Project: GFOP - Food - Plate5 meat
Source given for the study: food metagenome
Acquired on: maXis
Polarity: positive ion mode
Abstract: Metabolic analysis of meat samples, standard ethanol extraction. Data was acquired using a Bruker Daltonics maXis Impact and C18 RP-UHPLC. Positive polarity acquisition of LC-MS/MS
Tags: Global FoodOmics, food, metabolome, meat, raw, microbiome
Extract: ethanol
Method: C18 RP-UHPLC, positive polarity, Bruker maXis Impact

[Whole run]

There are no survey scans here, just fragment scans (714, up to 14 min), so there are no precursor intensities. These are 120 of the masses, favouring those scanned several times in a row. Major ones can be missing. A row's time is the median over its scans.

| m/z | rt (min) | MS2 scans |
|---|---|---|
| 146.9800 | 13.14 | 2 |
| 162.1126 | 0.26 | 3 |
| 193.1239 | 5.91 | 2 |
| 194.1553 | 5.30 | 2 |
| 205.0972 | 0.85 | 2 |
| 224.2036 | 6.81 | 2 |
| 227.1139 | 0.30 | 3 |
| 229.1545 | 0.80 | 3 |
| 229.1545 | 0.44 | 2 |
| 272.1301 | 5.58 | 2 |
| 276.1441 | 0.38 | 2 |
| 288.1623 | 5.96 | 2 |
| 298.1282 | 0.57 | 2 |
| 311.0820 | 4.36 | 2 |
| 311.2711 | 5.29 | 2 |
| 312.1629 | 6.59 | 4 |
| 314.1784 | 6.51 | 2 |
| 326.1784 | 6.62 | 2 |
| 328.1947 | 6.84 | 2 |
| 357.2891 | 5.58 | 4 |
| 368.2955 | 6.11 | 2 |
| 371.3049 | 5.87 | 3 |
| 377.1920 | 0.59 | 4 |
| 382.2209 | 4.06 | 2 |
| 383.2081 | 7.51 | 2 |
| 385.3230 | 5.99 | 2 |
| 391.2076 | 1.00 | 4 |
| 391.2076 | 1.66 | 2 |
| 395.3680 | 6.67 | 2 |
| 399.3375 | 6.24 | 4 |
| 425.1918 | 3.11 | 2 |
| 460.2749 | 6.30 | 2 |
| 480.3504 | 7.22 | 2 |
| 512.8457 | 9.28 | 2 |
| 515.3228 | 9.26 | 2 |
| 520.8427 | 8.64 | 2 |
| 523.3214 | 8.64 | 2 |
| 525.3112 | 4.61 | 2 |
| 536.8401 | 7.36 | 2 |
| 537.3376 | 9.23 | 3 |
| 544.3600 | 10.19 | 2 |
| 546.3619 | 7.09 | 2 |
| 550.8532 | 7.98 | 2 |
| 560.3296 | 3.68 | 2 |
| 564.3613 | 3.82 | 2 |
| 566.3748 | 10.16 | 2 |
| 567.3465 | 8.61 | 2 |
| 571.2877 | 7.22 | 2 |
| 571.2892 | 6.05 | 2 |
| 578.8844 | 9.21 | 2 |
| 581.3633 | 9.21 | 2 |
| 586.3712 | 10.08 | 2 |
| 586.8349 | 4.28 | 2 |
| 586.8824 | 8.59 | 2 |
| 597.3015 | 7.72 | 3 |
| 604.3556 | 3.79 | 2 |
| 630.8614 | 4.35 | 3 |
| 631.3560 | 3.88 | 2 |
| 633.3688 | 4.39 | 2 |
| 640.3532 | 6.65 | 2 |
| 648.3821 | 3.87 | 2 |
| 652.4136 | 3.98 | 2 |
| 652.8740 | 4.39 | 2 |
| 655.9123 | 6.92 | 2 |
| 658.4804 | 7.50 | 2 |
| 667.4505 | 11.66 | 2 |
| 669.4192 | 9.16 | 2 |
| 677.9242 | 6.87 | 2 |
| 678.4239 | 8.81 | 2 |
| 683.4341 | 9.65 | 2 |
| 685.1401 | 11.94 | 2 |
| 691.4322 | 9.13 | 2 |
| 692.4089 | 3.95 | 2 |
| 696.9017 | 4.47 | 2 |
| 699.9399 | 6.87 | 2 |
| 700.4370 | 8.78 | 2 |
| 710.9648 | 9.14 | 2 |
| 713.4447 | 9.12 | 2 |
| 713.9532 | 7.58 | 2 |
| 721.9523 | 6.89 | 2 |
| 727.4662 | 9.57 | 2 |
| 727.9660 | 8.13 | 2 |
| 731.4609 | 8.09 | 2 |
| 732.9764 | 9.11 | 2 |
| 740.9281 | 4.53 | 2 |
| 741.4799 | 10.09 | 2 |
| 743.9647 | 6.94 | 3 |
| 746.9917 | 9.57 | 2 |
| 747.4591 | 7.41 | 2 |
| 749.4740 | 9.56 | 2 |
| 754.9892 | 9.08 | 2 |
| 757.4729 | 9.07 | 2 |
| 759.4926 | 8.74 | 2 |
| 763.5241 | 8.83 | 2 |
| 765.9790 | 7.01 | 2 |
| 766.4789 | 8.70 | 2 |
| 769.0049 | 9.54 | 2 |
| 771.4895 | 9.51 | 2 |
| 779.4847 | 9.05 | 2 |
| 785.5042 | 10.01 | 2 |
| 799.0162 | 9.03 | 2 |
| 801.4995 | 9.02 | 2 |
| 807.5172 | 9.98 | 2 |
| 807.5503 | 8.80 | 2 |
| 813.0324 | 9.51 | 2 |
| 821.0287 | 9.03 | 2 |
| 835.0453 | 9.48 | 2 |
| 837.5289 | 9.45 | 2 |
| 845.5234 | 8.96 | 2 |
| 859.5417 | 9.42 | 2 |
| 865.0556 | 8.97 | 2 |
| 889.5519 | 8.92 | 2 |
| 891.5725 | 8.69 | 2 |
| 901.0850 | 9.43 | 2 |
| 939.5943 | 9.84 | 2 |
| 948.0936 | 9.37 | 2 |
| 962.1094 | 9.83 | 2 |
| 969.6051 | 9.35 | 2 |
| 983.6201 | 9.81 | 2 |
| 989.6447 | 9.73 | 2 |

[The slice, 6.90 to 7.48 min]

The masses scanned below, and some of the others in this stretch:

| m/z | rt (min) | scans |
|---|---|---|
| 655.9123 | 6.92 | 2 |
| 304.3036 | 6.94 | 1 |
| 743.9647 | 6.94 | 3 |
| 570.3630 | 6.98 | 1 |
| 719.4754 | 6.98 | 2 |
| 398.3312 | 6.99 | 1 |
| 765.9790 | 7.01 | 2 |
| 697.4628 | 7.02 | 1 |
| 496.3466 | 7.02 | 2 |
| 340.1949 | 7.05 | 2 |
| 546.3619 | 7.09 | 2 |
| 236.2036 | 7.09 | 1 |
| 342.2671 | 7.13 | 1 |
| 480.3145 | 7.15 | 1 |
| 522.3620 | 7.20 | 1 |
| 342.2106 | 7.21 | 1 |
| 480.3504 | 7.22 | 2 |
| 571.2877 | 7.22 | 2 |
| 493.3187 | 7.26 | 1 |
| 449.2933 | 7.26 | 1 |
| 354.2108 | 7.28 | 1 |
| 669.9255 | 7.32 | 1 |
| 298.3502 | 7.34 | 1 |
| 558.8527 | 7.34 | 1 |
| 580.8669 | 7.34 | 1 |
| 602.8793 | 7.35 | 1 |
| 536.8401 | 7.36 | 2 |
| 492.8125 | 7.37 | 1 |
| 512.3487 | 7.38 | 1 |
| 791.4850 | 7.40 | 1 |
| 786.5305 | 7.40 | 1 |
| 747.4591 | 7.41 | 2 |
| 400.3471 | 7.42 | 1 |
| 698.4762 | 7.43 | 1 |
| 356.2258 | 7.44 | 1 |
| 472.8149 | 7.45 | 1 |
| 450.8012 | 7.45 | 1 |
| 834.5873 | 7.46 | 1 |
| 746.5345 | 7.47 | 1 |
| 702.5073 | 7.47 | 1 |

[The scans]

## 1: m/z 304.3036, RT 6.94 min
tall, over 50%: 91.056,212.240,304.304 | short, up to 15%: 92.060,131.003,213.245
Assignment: [M]+ of C21H38N: Benzododecinium, CCCCCCCCCCCC[N+](C)(C)Cc1ccccc1, or an isomer much like it. Estimated probability 0.96.
Peak assignments:
  91.056: C7H7+
  212.240: C14H30N+
  304.304: C21H38N+ precursor

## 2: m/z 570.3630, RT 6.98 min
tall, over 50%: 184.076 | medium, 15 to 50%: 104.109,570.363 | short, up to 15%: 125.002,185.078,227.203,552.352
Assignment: Probably LPC 22:5, C30H52NO7P, as [M+H]+. Estimated probability 0.89.
Peak assignments:
  104.109: C5H14NO+
  125.002: C2H6O4P+
  227.203: C14H27O2+
  552.352: C30H51NO6P+
  570.363: C30H53NO7P+ precursor

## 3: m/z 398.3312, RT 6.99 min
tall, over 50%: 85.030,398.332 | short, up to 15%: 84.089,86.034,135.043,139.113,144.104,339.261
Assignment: Likely formula C23H44NO4 ([M]+, ion C23H44NO4+). Estimated probability 0.97. Likely class: Fatty Acyls.
Peak assignments:
  85.030: C4H5O2+
  135.043: C8H7O2+
  139.113: C9H15O+
  144.104: C7H14NO2+
  398.332: C23H44NO4+ precursor

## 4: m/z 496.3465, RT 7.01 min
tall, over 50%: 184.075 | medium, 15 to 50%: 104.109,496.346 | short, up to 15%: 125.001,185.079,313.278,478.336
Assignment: Ion formula C24H51NO7P+; adduct and structure open. Estimated probability 0.99. Likely class: Glycerophospholipids.
Peak assignments:
  104.109: C5H14NO+
  125.001: C2H6O4P+
  478.336: C24H49NO6P+
  496.346: C24H51NO7P+ precursor

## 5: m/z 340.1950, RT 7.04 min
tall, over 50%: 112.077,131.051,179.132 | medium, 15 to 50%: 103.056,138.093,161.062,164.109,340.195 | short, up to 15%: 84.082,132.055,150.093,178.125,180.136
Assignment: Ion formula C21H26NO3+; adduct and structure open. Estimated probability 0.92. Likely class: Benzodioxoles. This scan alone may not settle the call.
Peak assignments:
  84.082: C5H10N+
  103.056: C8H7+
  112.077: C6H10NO+
  131.051: C9H7O+
  138.093: C8H12NO+
  150.093: C9H12NO+
  161.062: C10H9O2+
  164.109: C10H14NO+
  178.125: C11H16NO+
  340.195: C21H26NO3+ precursor

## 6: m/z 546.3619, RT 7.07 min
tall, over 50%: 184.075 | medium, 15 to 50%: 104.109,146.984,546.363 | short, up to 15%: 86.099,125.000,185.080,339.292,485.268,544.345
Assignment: Probably LPC 20:3, C28H52NO7P, as [M+H]+. Estimated probability 0.72.
Peak assignments:
  104.109: C5H14NO+
  125.000: C2H6O4P+
  146.984: C4H4O4P+
  339.292: C21H39O3+
  546.363: C28H53NO7P+ precursor

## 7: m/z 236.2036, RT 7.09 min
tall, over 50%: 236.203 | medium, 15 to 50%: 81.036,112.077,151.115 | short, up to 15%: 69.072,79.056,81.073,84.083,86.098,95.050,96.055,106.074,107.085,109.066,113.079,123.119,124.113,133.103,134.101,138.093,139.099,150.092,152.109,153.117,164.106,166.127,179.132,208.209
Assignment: Probably FA 10:2 amide of piperidine, C15H25NO, as [M+H]+.

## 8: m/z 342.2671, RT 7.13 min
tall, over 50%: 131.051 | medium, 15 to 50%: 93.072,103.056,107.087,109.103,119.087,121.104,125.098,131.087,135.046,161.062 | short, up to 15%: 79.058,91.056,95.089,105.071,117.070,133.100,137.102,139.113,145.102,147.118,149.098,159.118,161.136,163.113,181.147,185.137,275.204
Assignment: Low-mass fragments fit 119.087 C9H11+, 109.103 C8H13+, 107.087 C8H11+, 105.071 C8H9+. Formula: undetermined. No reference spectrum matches.

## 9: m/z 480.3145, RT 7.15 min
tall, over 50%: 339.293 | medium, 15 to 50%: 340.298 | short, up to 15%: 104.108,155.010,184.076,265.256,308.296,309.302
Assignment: Ion formula C23H47NO7P+; adduct and structure open. Estimated probability 1.00. Likely class: Glycerophospholipids.
Peak assignments:
  104.108: C5H14NO+
  155.010: C3H8O5P+
  184.076: C12H10NO+
  265.256: C18H33O+
  308.296: C20H38NO+
  339.293: C21H39O3+

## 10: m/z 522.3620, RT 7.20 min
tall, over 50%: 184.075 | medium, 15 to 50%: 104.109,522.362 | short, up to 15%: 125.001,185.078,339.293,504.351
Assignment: Ion formula C26H53NO7P+; adduct and structure open. Estimated probability 1.00. Likely class: Glycerophospholipids.
Peak assignments:
  104.109: C5H14NO+
  125.001: C2H6O4P+
  504.351: C26H51NO6P+
  522.362: C26H53NO7P+ precursor

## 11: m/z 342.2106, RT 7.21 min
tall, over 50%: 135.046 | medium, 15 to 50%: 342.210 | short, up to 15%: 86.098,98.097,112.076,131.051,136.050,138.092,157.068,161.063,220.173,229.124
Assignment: Ion formula probably C21H28NO3+. This scan alone may not settle the call. Estimated probability 0.89.
Peak assignments:
  98.097: C6H12N+
  112.076: C6H10NO+
  131.051: C9H7O+
  135.046: C8H7O2+
  138.092: C8H12NO+
  229.124: C15H17O2+
  342.210: C21H28NO3+ precursor

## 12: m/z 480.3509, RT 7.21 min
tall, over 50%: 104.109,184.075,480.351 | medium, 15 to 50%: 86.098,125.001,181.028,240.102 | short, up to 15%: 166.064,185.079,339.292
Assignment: Likely formula C24H50NO6P ([M+H]+, ion C24H51NO6P+). Estimated probability 0.99. Likely class: Glycerophospholipids.
Peak assignments:
  86.098: C5H12N+
  104.109: C5H14NO+
  125.001: C2H6O4P+
  339.292: C21H39O3+
  480.351: C24H51NO6P+ precursor

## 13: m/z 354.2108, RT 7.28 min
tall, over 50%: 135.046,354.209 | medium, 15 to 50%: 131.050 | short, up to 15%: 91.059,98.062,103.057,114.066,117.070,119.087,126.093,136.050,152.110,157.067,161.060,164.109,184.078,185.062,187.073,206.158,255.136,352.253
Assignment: Ion formula probably C22H28NO3+. Estimated probability 0.90. Likely class: Benzodioxoles. This scan alone may not settle the call.
Peak assignments:
  98.062: C5H8NO+
  117.070: C9H9+
  119.087: C9H11+
  126.093: C7H12NO+
  131.050: C9H7O+
  135.046: C8H7O2+
  157.067: C11H9O+
  161.060: C10H9O2+
  164.109: C10H14NO+
  184.078: C12H10NO+
  354.209: C22H28NO3+ precursor

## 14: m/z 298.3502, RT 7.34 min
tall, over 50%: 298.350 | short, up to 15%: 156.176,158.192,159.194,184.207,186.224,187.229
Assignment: Ion formula C20H44N+; adduct and structure open. Estimated probability 1.00.
Peak assignments:
  156.176: C10H22N+
  158.192: C10H24N+
  184.207: C12H26N+
  186.224: C12H28N+
  298.350: C20H44N+ precursor

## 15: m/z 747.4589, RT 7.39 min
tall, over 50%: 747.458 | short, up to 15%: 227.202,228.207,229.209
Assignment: Likely formula C36H68O14 ([M+Na]+, ion C36H68NaO14+). Another ion of the same compound would help confirm this. Estimated probability 0.78.
Peak assignments:
  227.202: C14H27O2+
  747.458: C36H68NaO14+ precursor

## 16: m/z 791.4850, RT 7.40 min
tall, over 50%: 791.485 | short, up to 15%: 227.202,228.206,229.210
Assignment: Likely formula C38H72O15 ([M+Na]+, ion C38H72NaO15+). Another ion of the same compound would help confirm this. Estimated probability 0.73.
Peak assignments:
  227.202: C14H27O2+
  791.485: C38H72NaO15+ precursor

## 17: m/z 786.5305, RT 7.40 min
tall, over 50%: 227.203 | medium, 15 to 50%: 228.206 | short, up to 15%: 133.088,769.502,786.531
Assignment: Comes out with scan 16, and together they fit one molecule, C38H72O15, as [M+Na]+ there and [M+NH4]+ here. That would make the ion C38H76NO15+.
Peak assignments:
  227.203: C14H27O2+
  769.502: C38H73O15+
  786.531: C38H76NO15+ precursor

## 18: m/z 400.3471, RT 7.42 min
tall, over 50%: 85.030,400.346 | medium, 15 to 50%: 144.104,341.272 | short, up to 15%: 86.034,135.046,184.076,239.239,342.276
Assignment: Ion formula C23H46NO4+; adduct and structure open. Estimated probability 1.00.
Peak assignments:
  85.030: C4H5O2+
  144.104: C7H14NO2+
  239.239: C16H31O+
  341.272: C20H37O4+
  400.346: C23H46NO4+ precursor

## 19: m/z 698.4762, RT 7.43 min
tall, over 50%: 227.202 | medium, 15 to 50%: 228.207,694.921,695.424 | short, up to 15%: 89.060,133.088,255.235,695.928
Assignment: Likely formula C34H64O13 ([M+NH4]+, ion C34H68NO13+). Estimated probability 0.89.
Structure candidates for C34H64O13 [M+NH4]+, most likely first:
  CCCCCCCCCCCC(=O)OCCOCCOCCOCCOCCOCCOCCOCCOC(=O)CCCCC(=O)O: 0.10
  not listed: 0.90
Peak assignments:
  89.060: C4H9O2+
  227.202: C14H27O2+
  255.235: C16H31O2+

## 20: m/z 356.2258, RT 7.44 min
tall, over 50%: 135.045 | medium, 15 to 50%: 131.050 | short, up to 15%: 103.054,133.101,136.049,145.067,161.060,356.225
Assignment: Ion formula probably C19H34NO3S+. Estimated probability 0.65.
Peak assignments:
  103.054: C8H7+
  131.050: C9H7O+
  135.045: C8H7O2+
  145.067: C7H13OS+
  161.060: C10H9O2+
  356.225: C19H34NO3S+ precursor

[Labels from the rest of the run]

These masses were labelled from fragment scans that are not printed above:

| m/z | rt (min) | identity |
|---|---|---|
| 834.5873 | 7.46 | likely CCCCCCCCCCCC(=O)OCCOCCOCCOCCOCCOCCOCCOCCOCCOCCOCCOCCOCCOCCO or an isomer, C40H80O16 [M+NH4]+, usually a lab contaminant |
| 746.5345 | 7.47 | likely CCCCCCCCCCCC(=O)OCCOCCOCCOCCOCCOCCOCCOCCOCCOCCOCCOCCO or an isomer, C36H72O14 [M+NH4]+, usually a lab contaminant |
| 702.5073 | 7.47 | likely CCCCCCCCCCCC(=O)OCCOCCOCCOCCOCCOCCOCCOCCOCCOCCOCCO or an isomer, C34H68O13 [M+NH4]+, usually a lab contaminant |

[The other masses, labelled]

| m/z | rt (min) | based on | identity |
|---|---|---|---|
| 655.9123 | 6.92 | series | likely a PEG-type polymer or detergent, in a series with steps of C2H4O |
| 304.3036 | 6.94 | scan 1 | Benzododecinium or an isomer, C21H38N [M]+, usually a lab contaminant |
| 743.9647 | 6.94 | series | likely a PEG-type polymer or detergent, in a series with steps of C2H4O |
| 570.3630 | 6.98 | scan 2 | likely LPC 22:5, C30H52NO7P [M+H]+ |
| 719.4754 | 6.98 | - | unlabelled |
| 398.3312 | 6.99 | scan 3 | probably C23H44NO4 [M]+ |
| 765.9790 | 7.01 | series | likely a PEG-type polymer or detergent, in a series with steps of C2H4O |
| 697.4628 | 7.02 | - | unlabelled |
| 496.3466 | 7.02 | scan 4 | C24H51NO7P+ |
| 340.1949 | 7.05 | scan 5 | probably C21H26NO3+ |
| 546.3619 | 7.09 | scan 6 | likely LPC 20:3, C28H52NO7P [M+H]+ |
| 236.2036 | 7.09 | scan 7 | likely FA 10:2 amide of piperidine, C15H25NO [M+H]+ |
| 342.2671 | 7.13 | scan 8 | unlabelled |
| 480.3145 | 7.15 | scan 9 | C23H47NO7P+ |
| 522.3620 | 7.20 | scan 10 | C26H53NO7P+ |
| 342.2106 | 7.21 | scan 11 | tentatively C21H28NO3+ |
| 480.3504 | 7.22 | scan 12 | probably C24H50NO6P [M+H]+ |
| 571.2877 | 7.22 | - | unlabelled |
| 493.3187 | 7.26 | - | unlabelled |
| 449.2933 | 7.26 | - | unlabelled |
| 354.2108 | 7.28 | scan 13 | tentatively C22H28NO3+ |
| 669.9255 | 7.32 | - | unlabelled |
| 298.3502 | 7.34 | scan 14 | C20H44N+ |
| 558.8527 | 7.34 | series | likely a PEG-type polymer or detergent, in a series with steps of C2H4O |
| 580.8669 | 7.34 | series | likely a PEG-type polymer or detergent, in a series with steps of C2H4O |
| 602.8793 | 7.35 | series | likely a PEG-type polymer or detergent, in a series with steps of C2H4O |
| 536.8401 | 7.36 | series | likely a PEG-type polymer or detergent, in a series with steps of C2H4O |
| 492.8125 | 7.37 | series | likely a PEG-type polymer or detergent, in a series with steps of C2H4O |
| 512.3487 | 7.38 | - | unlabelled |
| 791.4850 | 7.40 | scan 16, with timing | probably [M+Na]+ of the molecule that gives 786.5305 (C38H72O15) |
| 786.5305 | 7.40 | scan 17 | probably C38H72O15 [M+NH4]+ |
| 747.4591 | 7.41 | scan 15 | probably C36H68O14 [M+Na]+ |
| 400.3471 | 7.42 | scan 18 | C23H46NO4+ |
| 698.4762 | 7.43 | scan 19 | probably C34H64O13 [M+NH4]+ |
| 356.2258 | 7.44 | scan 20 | tentatively C19H34NO3S+ |
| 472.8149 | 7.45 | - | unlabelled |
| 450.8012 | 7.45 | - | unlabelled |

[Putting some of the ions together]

- At 7.40 min, 2 masses probably come from one molecule, C38H72O15: 786.5305 [M+NH4]+ and 791.4850 [M+Na]+.